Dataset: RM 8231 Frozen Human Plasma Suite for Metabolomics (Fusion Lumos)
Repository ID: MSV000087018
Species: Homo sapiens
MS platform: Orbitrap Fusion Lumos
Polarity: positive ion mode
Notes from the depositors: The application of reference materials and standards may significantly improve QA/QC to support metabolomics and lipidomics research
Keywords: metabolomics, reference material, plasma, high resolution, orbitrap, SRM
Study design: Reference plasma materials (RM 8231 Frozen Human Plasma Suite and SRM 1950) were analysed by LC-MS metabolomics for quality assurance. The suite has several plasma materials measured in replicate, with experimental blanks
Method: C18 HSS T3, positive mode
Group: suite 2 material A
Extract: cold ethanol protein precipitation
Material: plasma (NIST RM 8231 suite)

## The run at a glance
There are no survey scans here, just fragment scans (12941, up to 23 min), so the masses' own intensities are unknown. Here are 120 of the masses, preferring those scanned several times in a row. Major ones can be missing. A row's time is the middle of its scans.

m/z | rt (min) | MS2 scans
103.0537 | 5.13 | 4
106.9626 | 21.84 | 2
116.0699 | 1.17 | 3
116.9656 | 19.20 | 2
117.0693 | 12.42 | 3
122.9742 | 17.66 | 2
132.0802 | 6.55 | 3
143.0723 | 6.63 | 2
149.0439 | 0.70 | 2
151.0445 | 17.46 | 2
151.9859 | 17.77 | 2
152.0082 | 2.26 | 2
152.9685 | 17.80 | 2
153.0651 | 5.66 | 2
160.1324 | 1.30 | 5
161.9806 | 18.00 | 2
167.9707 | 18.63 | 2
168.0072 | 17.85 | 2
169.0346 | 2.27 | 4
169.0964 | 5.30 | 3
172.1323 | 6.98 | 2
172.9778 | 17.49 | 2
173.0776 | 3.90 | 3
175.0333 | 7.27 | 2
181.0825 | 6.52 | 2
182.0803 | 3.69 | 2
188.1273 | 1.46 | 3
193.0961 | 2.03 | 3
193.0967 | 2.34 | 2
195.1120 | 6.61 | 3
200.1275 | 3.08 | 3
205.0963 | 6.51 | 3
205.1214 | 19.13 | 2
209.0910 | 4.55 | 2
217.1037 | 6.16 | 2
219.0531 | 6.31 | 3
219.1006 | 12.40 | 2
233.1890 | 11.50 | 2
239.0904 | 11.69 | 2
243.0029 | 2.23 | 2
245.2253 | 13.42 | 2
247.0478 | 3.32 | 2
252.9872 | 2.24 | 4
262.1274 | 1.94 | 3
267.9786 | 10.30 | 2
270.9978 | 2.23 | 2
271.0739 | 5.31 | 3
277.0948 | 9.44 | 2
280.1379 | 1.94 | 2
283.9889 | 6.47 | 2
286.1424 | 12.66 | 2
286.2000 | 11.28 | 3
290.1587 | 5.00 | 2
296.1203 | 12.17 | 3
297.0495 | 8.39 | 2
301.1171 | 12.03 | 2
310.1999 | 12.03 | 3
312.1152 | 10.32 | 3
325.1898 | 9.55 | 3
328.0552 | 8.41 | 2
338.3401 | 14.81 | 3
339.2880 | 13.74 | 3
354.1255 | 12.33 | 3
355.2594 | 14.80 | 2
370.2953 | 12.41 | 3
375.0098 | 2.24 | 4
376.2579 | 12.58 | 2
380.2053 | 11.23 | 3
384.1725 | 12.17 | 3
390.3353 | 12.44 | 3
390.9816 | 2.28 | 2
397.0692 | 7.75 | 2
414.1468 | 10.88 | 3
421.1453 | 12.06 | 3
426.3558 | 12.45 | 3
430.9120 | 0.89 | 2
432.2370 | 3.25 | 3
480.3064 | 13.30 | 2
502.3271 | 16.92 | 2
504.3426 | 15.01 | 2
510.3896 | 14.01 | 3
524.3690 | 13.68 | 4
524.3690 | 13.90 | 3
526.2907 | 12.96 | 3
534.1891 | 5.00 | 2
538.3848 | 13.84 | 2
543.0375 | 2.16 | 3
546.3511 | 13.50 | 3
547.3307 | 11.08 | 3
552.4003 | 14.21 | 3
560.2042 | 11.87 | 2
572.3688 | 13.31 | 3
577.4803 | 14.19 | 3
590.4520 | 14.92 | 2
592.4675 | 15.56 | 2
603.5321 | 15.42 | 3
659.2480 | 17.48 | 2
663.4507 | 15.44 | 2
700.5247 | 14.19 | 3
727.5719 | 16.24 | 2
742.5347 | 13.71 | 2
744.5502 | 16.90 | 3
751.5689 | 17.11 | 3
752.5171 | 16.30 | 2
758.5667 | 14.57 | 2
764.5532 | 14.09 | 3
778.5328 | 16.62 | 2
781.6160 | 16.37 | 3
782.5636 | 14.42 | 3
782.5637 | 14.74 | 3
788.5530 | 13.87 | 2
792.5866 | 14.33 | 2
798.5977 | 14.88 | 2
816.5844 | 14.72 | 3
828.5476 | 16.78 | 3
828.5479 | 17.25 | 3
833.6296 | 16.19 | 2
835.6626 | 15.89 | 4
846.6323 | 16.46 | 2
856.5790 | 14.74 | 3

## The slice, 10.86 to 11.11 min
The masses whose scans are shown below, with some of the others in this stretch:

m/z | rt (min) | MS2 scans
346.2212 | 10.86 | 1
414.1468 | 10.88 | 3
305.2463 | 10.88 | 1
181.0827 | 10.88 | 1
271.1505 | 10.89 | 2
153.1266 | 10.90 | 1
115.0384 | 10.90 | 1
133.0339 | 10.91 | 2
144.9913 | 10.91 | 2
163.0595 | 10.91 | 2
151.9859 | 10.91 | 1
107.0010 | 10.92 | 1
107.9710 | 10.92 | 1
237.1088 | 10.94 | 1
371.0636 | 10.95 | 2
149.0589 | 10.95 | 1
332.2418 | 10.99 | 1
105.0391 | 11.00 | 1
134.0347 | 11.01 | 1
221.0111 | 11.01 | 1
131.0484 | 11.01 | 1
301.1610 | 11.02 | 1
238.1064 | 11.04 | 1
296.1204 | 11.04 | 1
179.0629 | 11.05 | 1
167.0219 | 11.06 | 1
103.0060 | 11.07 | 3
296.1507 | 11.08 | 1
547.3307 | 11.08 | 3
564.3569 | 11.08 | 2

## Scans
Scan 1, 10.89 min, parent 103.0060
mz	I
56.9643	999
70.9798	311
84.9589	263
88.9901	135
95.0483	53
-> Likely inorganic or metal-containing ion.

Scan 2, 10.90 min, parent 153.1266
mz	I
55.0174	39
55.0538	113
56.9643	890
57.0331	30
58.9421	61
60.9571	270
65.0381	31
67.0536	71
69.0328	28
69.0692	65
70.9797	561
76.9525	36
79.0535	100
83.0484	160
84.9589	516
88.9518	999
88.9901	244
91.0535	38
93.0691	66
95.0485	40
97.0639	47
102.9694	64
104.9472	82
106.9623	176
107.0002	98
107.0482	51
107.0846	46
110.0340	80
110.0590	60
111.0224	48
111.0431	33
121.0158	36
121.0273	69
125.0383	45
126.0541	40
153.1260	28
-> Ion C10H17O+, likely [M+H]+ of C10H16O; structure open. Some main peaks are unassigned, so the spectrum may be mixed.

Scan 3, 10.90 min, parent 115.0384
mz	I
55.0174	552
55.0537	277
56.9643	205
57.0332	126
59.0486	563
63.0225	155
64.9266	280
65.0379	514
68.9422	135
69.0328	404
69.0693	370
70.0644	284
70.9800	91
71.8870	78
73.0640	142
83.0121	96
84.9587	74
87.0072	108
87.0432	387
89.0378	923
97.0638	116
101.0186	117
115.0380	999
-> Mass differences fit CO to 87.0432, C2H4 to 87.0072, CH2O2 to 69.0328, C2H4O2 to 55.0174. Fragments with one fitting formula: 87.0432 C4H7O2+, 87.0072 C3H3O3+, 83.0121 C4H3O2+, 69.0328 C4H5O+, 65.0379 C5H5+, 63.0225 C5H3+, 59.0486 C3H7O+, 57.0332 C3H5O+, 55.0537 C4H7+, 55.0174 C3H3O+.

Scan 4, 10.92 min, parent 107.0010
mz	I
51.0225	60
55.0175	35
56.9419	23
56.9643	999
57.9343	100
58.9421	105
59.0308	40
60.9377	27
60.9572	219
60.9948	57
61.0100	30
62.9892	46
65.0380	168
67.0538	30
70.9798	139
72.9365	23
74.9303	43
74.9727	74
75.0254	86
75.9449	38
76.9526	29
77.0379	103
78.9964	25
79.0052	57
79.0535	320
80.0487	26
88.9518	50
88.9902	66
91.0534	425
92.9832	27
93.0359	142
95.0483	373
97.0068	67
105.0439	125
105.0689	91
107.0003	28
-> Mass differences fit 2 H2O to 70.9798.

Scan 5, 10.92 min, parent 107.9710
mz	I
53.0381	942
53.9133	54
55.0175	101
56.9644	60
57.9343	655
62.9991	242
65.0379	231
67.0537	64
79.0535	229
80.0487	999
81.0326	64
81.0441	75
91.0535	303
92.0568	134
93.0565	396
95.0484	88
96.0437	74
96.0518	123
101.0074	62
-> Unassigned.

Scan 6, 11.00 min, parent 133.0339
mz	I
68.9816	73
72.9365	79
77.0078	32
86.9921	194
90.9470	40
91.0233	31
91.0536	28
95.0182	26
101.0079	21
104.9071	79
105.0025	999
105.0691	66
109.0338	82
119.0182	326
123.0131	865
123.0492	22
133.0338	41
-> Likely magnesium adduct ion: MgC3H9O4+.

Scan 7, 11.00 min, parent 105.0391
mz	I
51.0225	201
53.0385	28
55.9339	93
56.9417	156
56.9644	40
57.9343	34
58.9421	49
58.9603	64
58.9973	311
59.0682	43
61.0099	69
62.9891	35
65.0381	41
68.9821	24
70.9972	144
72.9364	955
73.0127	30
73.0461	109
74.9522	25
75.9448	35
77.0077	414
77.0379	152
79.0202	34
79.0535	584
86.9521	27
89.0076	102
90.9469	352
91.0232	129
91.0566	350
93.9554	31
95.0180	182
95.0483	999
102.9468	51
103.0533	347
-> Mass differences fit C2H4 to 77.0077, C2H6O to 58.9973.

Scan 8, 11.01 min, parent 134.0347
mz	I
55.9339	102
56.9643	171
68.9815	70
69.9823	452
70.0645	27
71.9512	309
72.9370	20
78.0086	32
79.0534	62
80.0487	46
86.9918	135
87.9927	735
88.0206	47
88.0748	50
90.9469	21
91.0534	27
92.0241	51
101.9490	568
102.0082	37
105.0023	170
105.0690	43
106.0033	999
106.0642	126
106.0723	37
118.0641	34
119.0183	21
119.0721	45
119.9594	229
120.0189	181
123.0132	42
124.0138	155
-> Mass differences fit C2H4 to 106.0033, C2H6O to 87.9927. Fragments with one fitting formula: 79.0534 C6H7+.

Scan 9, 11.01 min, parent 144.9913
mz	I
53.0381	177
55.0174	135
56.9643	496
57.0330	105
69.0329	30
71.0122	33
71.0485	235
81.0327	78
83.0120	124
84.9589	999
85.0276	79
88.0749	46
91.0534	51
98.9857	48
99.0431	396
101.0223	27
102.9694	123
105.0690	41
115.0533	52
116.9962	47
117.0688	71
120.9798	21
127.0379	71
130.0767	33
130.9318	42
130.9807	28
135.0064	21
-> Fragments with one fitting formula: 83.0120 C4H3O2+.

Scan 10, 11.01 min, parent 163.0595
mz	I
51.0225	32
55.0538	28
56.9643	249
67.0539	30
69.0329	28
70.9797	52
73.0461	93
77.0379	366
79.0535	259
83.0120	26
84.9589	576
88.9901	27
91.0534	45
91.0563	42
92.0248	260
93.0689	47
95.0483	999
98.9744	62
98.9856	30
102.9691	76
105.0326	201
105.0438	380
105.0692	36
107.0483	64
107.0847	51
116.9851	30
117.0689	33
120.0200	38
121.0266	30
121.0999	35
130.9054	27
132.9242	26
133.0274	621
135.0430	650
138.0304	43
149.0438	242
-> Ion formula probably C6H11O5+.

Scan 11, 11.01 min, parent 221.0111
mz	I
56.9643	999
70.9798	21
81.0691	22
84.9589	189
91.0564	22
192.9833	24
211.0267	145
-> Likely calcium adduct ion: CaC9H9O4+.

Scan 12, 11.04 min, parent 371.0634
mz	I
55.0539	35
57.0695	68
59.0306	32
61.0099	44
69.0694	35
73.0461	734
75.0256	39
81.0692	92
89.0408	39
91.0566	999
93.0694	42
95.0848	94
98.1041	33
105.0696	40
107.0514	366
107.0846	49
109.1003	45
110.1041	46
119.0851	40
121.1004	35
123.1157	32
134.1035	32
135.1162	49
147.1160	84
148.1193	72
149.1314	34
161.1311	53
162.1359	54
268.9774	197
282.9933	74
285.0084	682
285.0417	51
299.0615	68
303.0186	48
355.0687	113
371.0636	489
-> Likely siloxane background ion.

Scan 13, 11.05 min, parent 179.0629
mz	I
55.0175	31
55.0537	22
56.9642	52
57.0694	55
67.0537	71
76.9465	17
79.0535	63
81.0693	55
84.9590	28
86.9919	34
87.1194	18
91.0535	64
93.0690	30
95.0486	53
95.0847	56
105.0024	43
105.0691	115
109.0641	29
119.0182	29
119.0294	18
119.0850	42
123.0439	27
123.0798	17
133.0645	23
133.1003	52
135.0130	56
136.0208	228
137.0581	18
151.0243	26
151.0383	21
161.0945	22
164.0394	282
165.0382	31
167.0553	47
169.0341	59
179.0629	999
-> Ion C9H11N2S+, likely [M+H]+ of C9H10N2S; structure open.
Peak formulas, by exact mass:
  179.0629 = C9H11N2S+ precursor
  164.0394 = C8H8N2S+•
  136.0208 = C7H6NS+ (C2H5N lost)
  135.0130 = C7H5NS+•
  119.0850 = C9H11+ (N2S lost)
  105.0691 = C8H9+ (CH2N2S lost)
  93.0690 = C7H9+ (C2H2N2S lost)
  91.0535 = C7H7+ (C2H4N2S lost)
  81.0693 = C6H9+ (C3H2N2S lost)
  79.0535 = C6H7+ (C3H4N2S lost)
  67.0537 = C5H7+ (C4H4N2S lost)
  55.0537 = C4H7+ (C5H4N2S lost)
Ranked candidates for C9H10N2S [M+H]+:
  N,N-dimethyl-1,3-benzothiazol-2-amine, CN(C)c1nc2ccccc2s1, p=0.55
  other, p=0.45

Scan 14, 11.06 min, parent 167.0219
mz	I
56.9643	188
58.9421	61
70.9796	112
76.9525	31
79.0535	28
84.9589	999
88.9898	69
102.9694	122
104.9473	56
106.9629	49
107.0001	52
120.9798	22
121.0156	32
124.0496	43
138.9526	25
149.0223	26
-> Likely inorganic or metal-containing ion.

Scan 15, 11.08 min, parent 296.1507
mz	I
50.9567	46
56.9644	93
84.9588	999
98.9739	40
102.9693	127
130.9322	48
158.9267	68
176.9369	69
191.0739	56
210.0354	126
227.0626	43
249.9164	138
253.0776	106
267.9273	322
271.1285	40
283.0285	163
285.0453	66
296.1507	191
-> Likely inorganic or metal-containing ion.

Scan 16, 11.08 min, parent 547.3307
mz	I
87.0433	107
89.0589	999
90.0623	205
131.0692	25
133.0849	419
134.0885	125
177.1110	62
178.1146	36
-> Likely dodecaethylene glycol, OCCOCCOCCOCCOCCOCCOCCOCCOCCOCCOCCOCCO (C24H50O13, [M+H]+). Class: Organooxygen compounds.
Peak formulas, by exact mass:
  177.1110 = C8H17O4+ (*CCOCCOCCOCCO)
  133.0849 = C6H13O3+ (*CCOCCOCCO)
  89.0589 = C4H9O2+ (*CCOCCO)
  87.0433 = C4H7O2+
Ranked candidates for C24H50O13 [M+H]+:
  dodecaethylene glycol, OCCOCCOCCOCCOCCOCCOCCOCCOCCOCCOCCOCCO, p=0.82
  other, p=0.18

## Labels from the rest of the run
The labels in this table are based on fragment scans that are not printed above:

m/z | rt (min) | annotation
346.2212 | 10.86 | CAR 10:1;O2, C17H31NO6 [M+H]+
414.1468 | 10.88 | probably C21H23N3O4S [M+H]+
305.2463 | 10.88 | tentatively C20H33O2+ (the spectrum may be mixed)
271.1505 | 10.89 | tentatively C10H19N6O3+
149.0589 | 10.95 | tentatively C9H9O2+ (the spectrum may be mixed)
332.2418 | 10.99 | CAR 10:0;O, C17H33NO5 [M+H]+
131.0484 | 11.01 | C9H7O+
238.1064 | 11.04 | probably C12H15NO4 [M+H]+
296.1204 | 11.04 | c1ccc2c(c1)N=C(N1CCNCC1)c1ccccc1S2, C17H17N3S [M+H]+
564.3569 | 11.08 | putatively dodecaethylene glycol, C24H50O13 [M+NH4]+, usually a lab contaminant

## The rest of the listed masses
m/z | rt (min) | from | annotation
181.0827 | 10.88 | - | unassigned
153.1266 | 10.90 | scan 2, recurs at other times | probably C10H16O [M+H]+ (the spectrum may be mixed) (perhaps background, or a peak's tail)
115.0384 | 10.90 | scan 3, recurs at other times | unassigned (perhaps background, or a peak's tail)
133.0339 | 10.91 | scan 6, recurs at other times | probably a magnesium adduct ion (perhaps background, or a peak's tail)
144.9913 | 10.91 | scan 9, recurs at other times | unassigned (perhaps background, or a peak's tail)
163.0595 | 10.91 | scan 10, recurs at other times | tentatively C6H11O5+ (perhaps background, or a peak's tail)
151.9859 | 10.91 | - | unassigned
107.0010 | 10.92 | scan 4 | unassigned
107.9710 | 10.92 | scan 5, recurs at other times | unassigned (perhaps background, or a peak's tail)
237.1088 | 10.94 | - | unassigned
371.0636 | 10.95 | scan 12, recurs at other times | probably a siloxane background ion (perhaps background, or a peak's tail)
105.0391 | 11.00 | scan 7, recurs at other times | unassigned (perhaps background, or a peak's tail)
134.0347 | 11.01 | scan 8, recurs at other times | unassigned (perhaps background, or a peak's tail)
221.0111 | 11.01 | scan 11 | probably a calcium adduct ion
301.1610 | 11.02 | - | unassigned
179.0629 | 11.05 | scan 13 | probably C9H10N2S [M+H]+
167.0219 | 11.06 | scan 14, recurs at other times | probably an inorganic or metal-containing ion (perhaps background, or a peak's tail)
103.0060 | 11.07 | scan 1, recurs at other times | probably an inorganic or metal-containing ion (perhaps background, or a peak's tail)
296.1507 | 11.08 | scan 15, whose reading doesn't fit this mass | unassigned
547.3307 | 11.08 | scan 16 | likely dodecaethylene glycol, C24H50O13 [M+H]+, usually a lab contaminant